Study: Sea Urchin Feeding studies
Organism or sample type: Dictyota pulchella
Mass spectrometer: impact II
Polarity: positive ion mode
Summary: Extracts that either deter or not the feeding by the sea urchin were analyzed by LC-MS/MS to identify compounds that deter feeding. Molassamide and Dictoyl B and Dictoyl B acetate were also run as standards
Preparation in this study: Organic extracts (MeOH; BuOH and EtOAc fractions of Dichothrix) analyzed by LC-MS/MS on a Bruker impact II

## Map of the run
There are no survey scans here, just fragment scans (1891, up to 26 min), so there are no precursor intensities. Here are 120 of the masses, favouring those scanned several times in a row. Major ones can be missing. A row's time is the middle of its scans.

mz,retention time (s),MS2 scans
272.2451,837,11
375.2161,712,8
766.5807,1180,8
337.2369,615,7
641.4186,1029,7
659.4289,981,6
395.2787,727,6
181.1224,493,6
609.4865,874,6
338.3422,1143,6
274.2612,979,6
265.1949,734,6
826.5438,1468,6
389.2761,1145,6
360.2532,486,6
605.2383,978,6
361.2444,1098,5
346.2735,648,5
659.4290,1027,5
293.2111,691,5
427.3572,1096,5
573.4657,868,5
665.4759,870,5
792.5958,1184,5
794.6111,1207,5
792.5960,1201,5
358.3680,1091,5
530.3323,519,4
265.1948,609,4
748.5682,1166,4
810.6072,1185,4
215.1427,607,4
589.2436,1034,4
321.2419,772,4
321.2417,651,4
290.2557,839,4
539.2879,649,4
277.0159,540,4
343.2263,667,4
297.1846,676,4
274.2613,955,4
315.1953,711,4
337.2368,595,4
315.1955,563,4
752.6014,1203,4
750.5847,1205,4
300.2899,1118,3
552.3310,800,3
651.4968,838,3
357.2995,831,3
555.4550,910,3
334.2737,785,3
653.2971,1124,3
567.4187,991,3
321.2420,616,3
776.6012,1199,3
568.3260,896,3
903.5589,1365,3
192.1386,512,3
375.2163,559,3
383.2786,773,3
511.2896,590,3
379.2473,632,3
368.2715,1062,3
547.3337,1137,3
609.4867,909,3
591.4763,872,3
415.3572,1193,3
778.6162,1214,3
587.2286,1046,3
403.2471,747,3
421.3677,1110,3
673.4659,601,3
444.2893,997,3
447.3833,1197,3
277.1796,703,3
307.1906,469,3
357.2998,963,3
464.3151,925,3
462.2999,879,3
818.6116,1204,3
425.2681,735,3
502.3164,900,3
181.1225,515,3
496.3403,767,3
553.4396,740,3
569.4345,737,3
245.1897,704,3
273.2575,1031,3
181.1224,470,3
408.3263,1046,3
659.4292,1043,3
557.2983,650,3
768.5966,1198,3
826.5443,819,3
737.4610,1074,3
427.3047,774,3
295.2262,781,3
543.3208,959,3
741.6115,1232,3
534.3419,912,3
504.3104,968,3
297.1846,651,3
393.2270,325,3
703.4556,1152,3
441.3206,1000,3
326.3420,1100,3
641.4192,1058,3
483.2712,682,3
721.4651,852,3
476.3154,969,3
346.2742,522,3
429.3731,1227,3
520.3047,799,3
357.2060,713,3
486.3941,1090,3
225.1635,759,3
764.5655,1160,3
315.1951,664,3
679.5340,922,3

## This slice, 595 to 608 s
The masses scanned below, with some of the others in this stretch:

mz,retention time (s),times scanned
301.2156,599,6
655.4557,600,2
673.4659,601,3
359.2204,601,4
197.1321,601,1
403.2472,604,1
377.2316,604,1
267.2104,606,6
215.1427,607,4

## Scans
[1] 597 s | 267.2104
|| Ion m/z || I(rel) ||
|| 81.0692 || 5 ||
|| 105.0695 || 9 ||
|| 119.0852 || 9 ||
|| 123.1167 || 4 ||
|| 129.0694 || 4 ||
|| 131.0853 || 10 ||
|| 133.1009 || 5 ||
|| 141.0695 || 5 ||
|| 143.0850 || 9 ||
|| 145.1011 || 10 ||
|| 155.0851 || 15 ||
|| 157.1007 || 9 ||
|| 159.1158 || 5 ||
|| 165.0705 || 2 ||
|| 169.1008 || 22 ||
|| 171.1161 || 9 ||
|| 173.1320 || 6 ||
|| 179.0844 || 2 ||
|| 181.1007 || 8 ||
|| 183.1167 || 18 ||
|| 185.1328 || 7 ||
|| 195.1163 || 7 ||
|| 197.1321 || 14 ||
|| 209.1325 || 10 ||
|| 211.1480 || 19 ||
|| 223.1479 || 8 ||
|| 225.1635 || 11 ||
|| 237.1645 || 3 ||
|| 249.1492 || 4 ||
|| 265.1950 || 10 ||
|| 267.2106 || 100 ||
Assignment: Ion formula C20H27+; adduct and structure open. (p = 1.00).
Assigned peaks: 267.2106 = precursor; 225.1635 = C17H21+ (C3H6 lost); 223.1479 = C17H19+ (C3H8 lost); 209.1325 = C16H17+ (C4H10 lost); 195.1163 = C15H15+ (C5H12 lost); 181.1007 = C14H13+ (C6H14 lost); 155.0851 = C12H11+; 143.0850 = C11H11+; 141.0695 = C11H9+; 129.0694 = C10H9+; 123.1167 = C9H15+; 119.0852 = C9H11+; 105.0695 = C8H9+; 81.0692 = C6H9+

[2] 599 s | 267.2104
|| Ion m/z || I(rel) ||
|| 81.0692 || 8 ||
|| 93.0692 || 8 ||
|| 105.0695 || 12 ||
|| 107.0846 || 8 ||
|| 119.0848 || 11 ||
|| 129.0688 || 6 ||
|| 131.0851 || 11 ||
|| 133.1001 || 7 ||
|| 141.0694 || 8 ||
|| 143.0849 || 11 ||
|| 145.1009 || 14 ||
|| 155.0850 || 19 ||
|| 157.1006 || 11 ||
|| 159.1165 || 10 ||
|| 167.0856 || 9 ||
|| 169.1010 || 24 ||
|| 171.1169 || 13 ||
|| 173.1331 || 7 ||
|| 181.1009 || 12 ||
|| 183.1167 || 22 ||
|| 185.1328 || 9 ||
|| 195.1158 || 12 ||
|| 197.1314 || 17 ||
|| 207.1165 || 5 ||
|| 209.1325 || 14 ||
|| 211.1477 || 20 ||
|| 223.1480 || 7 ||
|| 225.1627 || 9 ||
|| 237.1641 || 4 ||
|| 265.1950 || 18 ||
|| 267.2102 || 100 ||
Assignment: Ion formula C20H27+; adduct and structure open. (p = 1.00).
Assigned peaks: 267.2102 = precursor; 237.1641 = C18H21+ (C2H6 lost); 225.1627 = C17H21+ (C3H6 lost); 223.1480 = C17H19+ (C3H8 lost); 209.1325 = C16H17+ (C4H10 lost); 195.1158 = C15H15+ (C5H12 lost); 181.1009 = C14H13+ (C6H14 lost); 167.0856 = C13H11+; 155.0850 = C12H11+; 143.0849 = C11H11+; 141.0694 = C11H9+; 129.0688 = C10H9+; 119.0848 = C9H11+; 107.0846 = C8H11+; 105.0695 = C8H9+; 93.0692 = C7H9+; 81.0692 = C6H9+

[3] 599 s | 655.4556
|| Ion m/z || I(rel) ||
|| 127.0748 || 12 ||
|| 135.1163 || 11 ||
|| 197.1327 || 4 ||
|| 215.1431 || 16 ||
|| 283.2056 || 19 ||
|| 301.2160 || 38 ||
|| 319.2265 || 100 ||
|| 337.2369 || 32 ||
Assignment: Ion formula C40H63O7+; adduct and structure open. This ion alone may not settle the call. (p = 0.96).
Assigned peaks: 337.2369 = C20H33O4+; 319.2265 = C20H31O3+; 301.2160 = C20H29O2+; 283.2056 = C20H27O+; 215.1431 = C15H19O+; 127.0748 = C7H11O2+

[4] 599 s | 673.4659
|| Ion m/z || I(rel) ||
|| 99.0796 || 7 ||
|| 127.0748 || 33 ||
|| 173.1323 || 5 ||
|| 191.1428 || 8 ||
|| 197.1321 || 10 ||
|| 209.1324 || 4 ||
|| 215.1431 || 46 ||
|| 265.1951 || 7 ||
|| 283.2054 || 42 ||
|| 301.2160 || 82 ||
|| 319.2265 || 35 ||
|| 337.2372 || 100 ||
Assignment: Ion formula C40H65O8+; adduct and structure open. (p = 0.98).
Assigned peaks: 337.2372 = C20H33O4+; 319.2265 = C20H31O3+; 301.2160 = C20H29O2+; 283.2054 = C20H27O+; 265.1951 = C20H25+; 215.1431 = C15H19O+; 209.1324 = C16H17+; 191.1428 = C13H19O+; 127.0748 = C7H11O2+; 99.0796 = C6H11O+

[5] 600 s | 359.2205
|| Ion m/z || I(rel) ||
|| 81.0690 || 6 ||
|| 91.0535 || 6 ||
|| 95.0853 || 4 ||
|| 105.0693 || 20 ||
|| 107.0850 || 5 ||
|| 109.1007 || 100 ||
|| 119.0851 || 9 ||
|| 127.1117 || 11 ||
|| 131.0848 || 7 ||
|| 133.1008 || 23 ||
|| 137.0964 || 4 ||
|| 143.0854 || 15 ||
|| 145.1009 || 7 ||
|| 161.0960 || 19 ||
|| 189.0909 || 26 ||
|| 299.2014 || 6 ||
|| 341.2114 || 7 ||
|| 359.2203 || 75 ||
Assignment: Ion formula C22H31O4+; adduct and structure open. (p = 1.00).
Assigned peaks: 359.2203 = precursor; 341.2114 = C22H29O3+ (H2O lost); 189.0909 = C12H13O2+; 161.0960 = C11H13O+; 143.0854 = C11H11+; 137.0964 = C9H13O+; 127.1117 = C8H15O+; 119.0851 = C9H11+; 109.1007 = C8H13+; 107.0850 = C8H11+; 105.0693 = C8H9+; 95.0853 = C7H11+; 91.0535 = C7H7+; 81.0690 = C6H9+

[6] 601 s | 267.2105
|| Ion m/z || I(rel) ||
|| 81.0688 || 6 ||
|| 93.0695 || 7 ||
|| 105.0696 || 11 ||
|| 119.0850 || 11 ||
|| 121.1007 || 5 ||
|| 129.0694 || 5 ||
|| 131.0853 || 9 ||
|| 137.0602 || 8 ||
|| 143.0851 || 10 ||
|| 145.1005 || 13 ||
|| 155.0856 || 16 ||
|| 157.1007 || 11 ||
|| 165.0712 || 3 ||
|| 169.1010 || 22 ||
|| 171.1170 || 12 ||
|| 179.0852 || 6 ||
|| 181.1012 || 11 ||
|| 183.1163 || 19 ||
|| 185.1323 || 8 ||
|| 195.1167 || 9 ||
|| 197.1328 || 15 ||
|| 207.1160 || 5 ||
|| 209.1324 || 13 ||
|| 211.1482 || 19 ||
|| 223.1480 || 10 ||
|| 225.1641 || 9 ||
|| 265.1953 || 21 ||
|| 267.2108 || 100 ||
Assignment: Ion formula C20H27+; adduct and structure open. (p = 1.00).
Assigned peaks: 267.2108 = precursor; 225.1641 = C17H21+ (C3H6 lost); 223.1480 = C17H19+ (C3H8 lost); 209.1324 = C16H17+ (C4H10 lost); 195.1167 = C15H15+ (C5H12 lost); 181.1012 = C14H13+ (C6H14 lost); 155.0856 = C12H11+; 143.0851 = C11H11+; 129.0694 = C10H9+; 119.0850 = C9H11+; 105.0696 = C8H9+; 93.0695 = C7H9+; 81.0688 = C6H9+

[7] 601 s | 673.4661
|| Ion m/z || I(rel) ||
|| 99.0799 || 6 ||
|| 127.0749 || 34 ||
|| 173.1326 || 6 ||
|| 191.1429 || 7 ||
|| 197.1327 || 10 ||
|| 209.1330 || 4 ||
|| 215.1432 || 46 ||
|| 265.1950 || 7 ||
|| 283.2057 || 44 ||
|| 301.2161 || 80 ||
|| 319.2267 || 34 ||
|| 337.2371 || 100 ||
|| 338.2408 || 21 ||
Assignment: Ion formula C40H65O8+; adduct and structure open. (p = 0.98).
Assigned peaks: 337.2371 = C20H33O4+; 319.2267 = C20H31O3+; 301.2161 = C20H29O2+; 283.2057 = C20H27O+; 265.1950 = C20H25+; 215.1432 = C15H19O+; 191.1429 = C13H19O+; 127.0749 = C7H11O2+; 99.0799 = C6H11O+

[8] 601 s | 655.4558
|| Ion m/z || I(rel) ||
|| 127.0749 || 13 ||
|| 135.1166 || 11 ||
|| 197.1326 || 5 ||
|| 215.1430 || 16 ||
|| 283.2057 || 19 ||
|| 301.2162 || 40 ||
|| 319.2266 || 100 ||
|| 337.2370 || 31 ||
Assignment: Ion formula C40H63O7+; adduct and structure open. This ion alone may not settle the call. (p = 0.96).
Assigned peaks: 337.2370 = C20H33O4+; 319.2266 = C20H31O3+; 301.2162 = C20H29O2+; 283.2057 = C20H27O+; 215.1430 = C15H19O+; 127.0749 = C7H11O2+

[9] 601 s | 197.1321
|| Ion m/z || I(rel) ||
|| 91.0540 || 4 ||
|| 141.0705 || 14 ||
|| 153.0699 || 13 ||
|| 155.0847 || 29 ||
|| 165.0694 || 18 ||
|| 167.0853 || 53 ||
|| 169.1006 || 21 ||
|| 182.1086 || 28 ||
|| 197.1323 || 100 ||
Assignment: Ion formula C15H17+; adduct and structure open. (p = 0.99).
Assigned peaks: 182.1086 = C14H14+•; 167.0853 = C13H11+ (C2H6 lost); 155.0847 = C12H11+ (C3H6 lost); 153.0699 = C12H9+ (C3H8 lost); 91.0540 = C7H7+

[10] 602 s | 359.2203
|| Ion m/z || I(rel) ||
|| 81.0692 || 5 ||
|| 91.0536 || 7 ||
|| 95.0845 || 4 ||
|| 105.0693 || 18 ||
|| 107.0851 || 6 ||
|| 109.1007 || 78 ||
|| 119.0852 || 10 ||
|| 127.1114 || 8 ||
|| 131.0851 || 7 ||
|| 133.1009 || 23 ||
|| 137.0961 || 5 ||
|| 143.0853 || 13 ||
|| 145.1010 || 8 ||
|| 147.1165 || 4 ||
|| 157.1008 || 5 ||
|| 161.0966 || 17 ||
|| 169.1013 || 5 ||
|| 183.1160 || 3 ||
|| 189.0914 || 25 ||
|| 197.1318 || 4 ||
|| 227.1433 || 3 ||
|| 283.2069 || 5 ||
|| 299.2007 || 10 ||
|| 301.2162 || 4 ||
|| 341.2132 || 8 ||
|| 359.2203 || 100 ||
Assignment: Ion formula C22H31O4+; adduct and structure open. (p = 1.00).
Assigned peaks: 359.2203 = precursor; 301.2162 = C20H29O2+ (C2H2O2 lost); 299.2007 = C20H27O2+ (C2H4O2 lost); 227.1433 = C16H19O+; 189.0914 = C12H13O2+; 161.0966 = C11H13O+; 143.0853 = C11H11+; 137.0961 = C9H13O+; 127.1114 = C8H15O+; 119.0852 = C9H11+; 109.1007 = C8H13+; 107.0851 = C8H11+; 105.0693 = C8H9+; 95.0845 = C7H11+; 91.0536 = C7H7+; 81.0692 = C6H9+

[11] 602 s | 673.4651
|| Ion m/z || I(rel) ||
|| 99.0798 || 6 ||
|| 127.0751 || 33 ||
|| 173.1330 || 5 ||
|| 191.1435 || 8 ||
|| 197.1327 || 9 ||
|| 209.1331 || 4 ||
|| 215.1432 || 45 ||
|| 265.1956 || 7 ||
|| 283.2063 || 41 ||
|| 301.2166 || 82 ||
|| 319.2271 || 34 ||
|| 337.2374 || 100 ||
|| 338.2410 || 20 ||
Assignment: Ion formula C40H65O8+; adduct and structure open. (p = 0.98).
Assigned peaks: 337.2374 = C20H33O4+; 319.2271 = C20H31O3+; 301.2166 = C20H29O2+; 215.1432 = C15H19O+; 127.0751 = C7H11O2+; 99.0798 = C6H11O+

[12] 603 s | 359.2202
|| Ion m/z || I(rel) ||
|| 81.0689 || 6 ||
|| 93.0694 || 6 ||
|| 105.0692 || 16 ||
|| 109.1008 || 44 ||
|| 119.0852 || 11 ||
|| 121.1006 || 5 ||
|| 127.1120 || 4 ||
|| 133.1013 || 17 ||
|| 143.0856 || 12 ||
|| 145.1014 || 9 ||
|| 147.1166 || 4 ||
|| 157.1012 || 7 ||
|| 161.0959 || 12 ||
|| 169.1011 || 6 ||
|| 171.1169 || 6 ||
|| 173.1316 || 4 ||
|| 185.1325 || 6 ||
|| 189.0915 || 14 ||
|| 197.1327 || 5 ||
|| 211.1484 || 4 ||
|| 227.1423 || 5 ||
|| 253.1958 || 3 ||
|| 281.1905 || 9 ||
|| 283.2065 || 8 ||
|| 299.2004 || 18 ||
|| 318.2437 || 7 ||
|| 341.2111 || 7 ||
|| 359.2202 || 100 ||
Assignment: Ion formula C22H31O4+; adduct and structure open. (p = 1.00).
Assigned peaks: 359.2202 = precursor; 341.2111 = C22H29O3+ (H2O lost); 299.2004 = C20H27O2+ (C2H4O2 lost); 281.1905 = C20H25O+ (C2H6O3 lost); 227.1423 = C16H19O+; 161.0959 = C11H13O+; 143.0856 = C11H11+; 127.1120 = C8H15O+; 119.0852 = C9H11+; 109.1008 = C8H13+; 105.0692 = C8H9+; 93.0694 = C7H9+; 81.0689 = C6H9+

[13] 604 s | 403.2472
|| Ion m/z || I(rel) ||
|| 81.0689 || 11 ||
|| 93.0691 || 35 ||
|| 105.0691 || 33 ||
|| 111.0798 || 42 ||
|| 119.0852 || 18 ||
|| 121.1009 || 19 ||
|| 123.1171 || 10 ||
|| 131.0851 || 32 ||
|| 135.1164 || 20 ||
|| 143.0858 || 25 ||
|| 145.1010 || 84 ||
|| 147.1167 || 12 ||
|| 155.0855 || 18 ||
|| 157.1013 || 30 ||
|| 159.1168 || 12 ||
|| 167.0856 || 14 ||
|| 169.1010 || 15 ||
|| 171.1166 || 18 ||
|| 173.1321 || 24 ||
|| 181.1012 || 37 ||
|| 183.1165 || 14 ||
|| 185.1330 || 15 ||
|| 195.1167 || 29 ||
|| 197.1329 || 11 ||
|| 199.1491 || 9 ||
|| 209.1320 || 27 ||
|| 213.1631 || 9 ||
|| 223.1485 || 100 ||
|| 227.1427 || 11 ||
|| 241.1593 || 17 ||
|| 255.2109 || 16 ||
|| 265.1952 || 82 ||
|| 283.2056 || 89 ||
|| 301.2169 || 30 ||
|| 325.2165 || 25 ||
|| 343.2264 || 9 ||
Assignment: Ion formula C24H35O5+; adduct and structure open. (p = 1.00). Likely class: Prenol lipids.
Assigned peaks: 343.2264 = C22H31O3+ (C2H4O2 lost); 325.2165 = C22H29O2+ (C2H6O3 lost); 283.2056 = C20H27O+; 265.1952 = C20H25+; 255.2109 = C19H27+; 227.1427 = C16H19O+; 223.1485 = C17H19+; 213.1631 = C16H21+; 209.1320 = C16H17+; 195.1167 = C15H15+; 181.1012 = C14H13+; 167.0856 = C13H11+; 155.0855 = C12H11+; 143.0858 = C11H11+; 123.1171 = C9H15+; 119.0852 = C9H11+; 111.0798 = C7H11O+; 105.0691 = C8H9+; 93.0691 = C7H9+; 81.0689 = C6H9+

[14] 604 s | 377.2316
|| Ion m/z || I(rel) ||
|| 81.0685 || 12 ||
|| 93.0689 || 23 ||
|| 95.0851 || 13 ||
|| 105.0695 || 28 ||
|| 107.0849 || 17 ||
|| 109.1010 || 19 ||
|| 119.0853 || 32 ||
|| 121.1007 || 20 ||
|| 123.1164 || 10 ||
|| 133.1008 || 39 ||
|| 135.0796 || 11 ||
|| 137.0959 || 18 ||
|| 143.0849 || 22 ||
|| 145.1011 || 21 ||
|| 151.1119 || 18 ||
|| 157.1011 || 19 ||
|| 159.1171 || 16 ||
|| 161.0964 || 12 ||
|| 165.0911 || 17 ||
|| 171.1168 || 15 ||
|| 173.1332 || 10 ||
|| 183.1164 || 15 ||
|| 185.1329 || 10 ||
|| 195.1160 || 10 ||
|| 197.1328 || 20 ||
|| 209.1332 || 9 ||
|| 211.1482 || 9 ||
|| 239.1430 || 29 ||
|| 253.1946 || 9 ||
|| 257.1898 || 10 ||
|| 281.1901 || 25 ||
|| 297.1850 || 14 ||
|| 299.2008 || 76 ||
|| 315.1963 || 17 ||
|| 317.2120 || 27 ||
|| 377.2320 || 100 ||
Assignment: Likely formula C22H32O5 ([M+H]+, ion C22H33O5+). (p = 0.72).
Assigned peaks: 377.2320 = precursor; 299.2008 = C20H27O2+ (C2H6O3 lost); 297.1850 = C20H25O2+; 281.1901 = C20H25O+; 257.1898 = C18H25O+; 253.1946 = C19H25+; 195.1160 = C15H15+; 165.0911 = C10H13O2+; 161.0964 = C11H13O+; 151.1119 = C10H15O+; 143.0849 = C11H11+; 137.0959 = C9H13O+; 135.0796 = C9H11O+; 123.1164 = C9H15+; 119.0853 = C9H11+; 109.1010 = C8H13+; 107.0849 = C8H11+; 105.0695 = C8H9+; 95.0851 = C7H11+; 93.0689 = C7H9+
Possible structures for C22H32O5 [M+H]+ (probability): Guanacastepene E, CC(=O)OC1C(=O)C2C3OCC4=C3C(C)(CCC4O)CCC2(C)C1C(C)C 26%; C=C1C(O)CCC2(C)CC(O)C3=C(C)C(=O)CC(C(OC(C)=O)C12)C3(C)C 6%; other 68%

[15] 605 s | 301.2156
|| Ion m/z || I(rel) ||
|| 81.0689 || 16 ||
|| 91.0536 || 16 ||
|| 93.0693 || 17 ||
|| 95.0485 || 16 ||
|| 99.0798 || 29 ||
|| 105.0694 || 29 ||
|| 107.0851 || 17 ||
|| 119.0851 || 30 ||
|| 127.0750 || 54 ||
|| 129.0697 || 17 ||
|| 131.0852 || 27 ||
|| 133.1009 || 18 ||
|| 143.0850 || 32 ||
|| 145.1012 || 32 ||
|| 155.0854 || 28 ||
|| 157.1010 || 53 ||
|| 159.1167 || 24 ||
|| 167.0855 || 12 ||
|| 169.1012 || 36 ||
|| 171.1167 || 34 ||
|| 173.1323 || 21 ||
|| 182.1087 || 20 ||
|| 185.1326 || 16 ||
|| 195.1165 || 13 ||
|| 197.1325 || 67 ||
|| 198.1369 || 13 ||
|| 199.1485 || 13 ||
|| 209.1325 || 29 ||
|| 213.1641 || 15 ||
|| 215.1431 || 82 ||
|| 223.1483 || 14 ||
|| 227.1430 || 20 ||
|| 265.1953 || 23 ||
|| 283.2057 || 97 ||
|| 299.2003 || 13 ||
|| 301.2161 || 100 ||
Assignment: Ion formula C20H29O2+; adduct and structure open. (p = 1.00).
Assigned peaks: 301.2161 = precursor; 283.2057 = C20H27O+ (H2O lost); 265.1953 = C20H25+ (2 H2O lost); 227.1430 = C16H19O+ (C4H10O lost); 223.1483 = C17H19+; 215.1431 = C15H19O+ (C5H10O lost); 213.1641 = C16H21+ (C4H8O2 lost); 199.1485 = C15H19+; 182.1087 = C14H14+•; 155.0854 = C12H11+; 143.0850 = C11H11+; 129.0697 = C10H9+; 127.0750 = C7H11O2+; 119.0851 = C9H11+; 107.0851 = C8H11+; 105.0694 = C8H9+; 99.0798 = C6H11O+; 95.0485 = C6H7O+; 93.0693 = C7H9+; 91.0536 = C7H7+; 81.0689 = C6H9+

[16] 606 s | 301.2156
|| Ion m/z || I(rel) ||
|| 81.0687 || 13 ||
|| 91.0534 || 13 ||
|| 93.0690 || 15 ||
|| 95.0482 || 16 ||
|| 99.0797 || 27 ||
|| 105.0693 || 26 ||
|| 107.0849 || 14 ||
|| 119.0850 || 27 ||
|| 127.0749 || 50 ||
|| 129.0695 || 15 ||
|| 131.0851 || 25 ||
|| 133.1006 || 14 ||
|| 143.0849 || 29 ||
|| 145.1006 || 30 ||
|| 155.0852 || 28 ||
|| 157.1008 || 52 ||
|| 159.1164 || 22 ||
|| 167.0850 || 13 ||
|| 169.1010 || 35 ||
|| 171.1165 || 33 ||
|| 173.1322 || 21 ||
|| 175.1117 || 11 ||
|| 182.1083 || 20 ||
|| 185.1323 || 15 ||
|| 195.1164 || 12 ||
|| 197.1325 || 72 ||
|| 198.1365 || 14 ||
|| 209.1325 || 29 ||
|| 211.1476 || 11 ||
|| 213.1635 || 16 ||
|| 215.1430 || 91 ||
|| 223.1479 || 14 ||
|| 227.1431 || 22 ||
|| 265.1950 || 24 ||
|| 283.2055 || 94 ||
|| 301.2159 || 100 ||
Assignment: Ion formula C20H29O2+; adduct and structure open. (p = 1.00).
Assigned peaks: 301.2159 = precursor; 283.2055 = C20H27O+ (H2O lost); 265.1950 = C20H25+ (2 H2O lost); 227.1431 = C16H19O+ (C4H10O lost); 223.1479 = C17H19+; 215.1430 = C15H19O+ (C5H10O lost); 213.1635 = C16H21+ (C4H8O2 lost); 182.1083 = C14H14+•; 175.1117 = C12H15O+; 155.0852 = C12H11+; 143.0849 = C11H11+; 129.0695 = C10H9+; 127.0749 = C7H11O2+; 119.0850 = C9H11+; 107.0849 = C8H11+; 105.0693 = C8H9+; 99.0797 = C6H11O+; 95.0482 = C6H7O+; 93.0690 = C7H9+; 91.0534 = C7H7+; 81.0687 = C6H9+

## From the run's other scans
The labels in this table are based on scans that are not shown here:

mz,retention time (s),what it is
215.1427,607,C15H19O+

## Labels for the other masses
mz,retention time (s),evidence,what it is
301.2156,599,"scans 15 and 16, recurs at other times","C20H29O2+ (perhaps background, or a peak's tail)"
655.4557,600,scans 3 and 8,probably C40H63O7+
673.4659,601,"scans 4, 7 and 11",C40H65O8+
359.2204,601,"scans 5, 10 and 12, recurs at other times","C22H31O4+ (perhaps background, or a peak's tail)"
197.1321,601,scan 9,C15H17+
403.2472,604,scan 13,C24H35O5+
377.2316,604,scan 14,probably C22H32O5 [M+H]+
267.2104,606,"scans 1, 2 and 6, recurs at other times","C20H27+ (perhaps background, or a peak's tail)"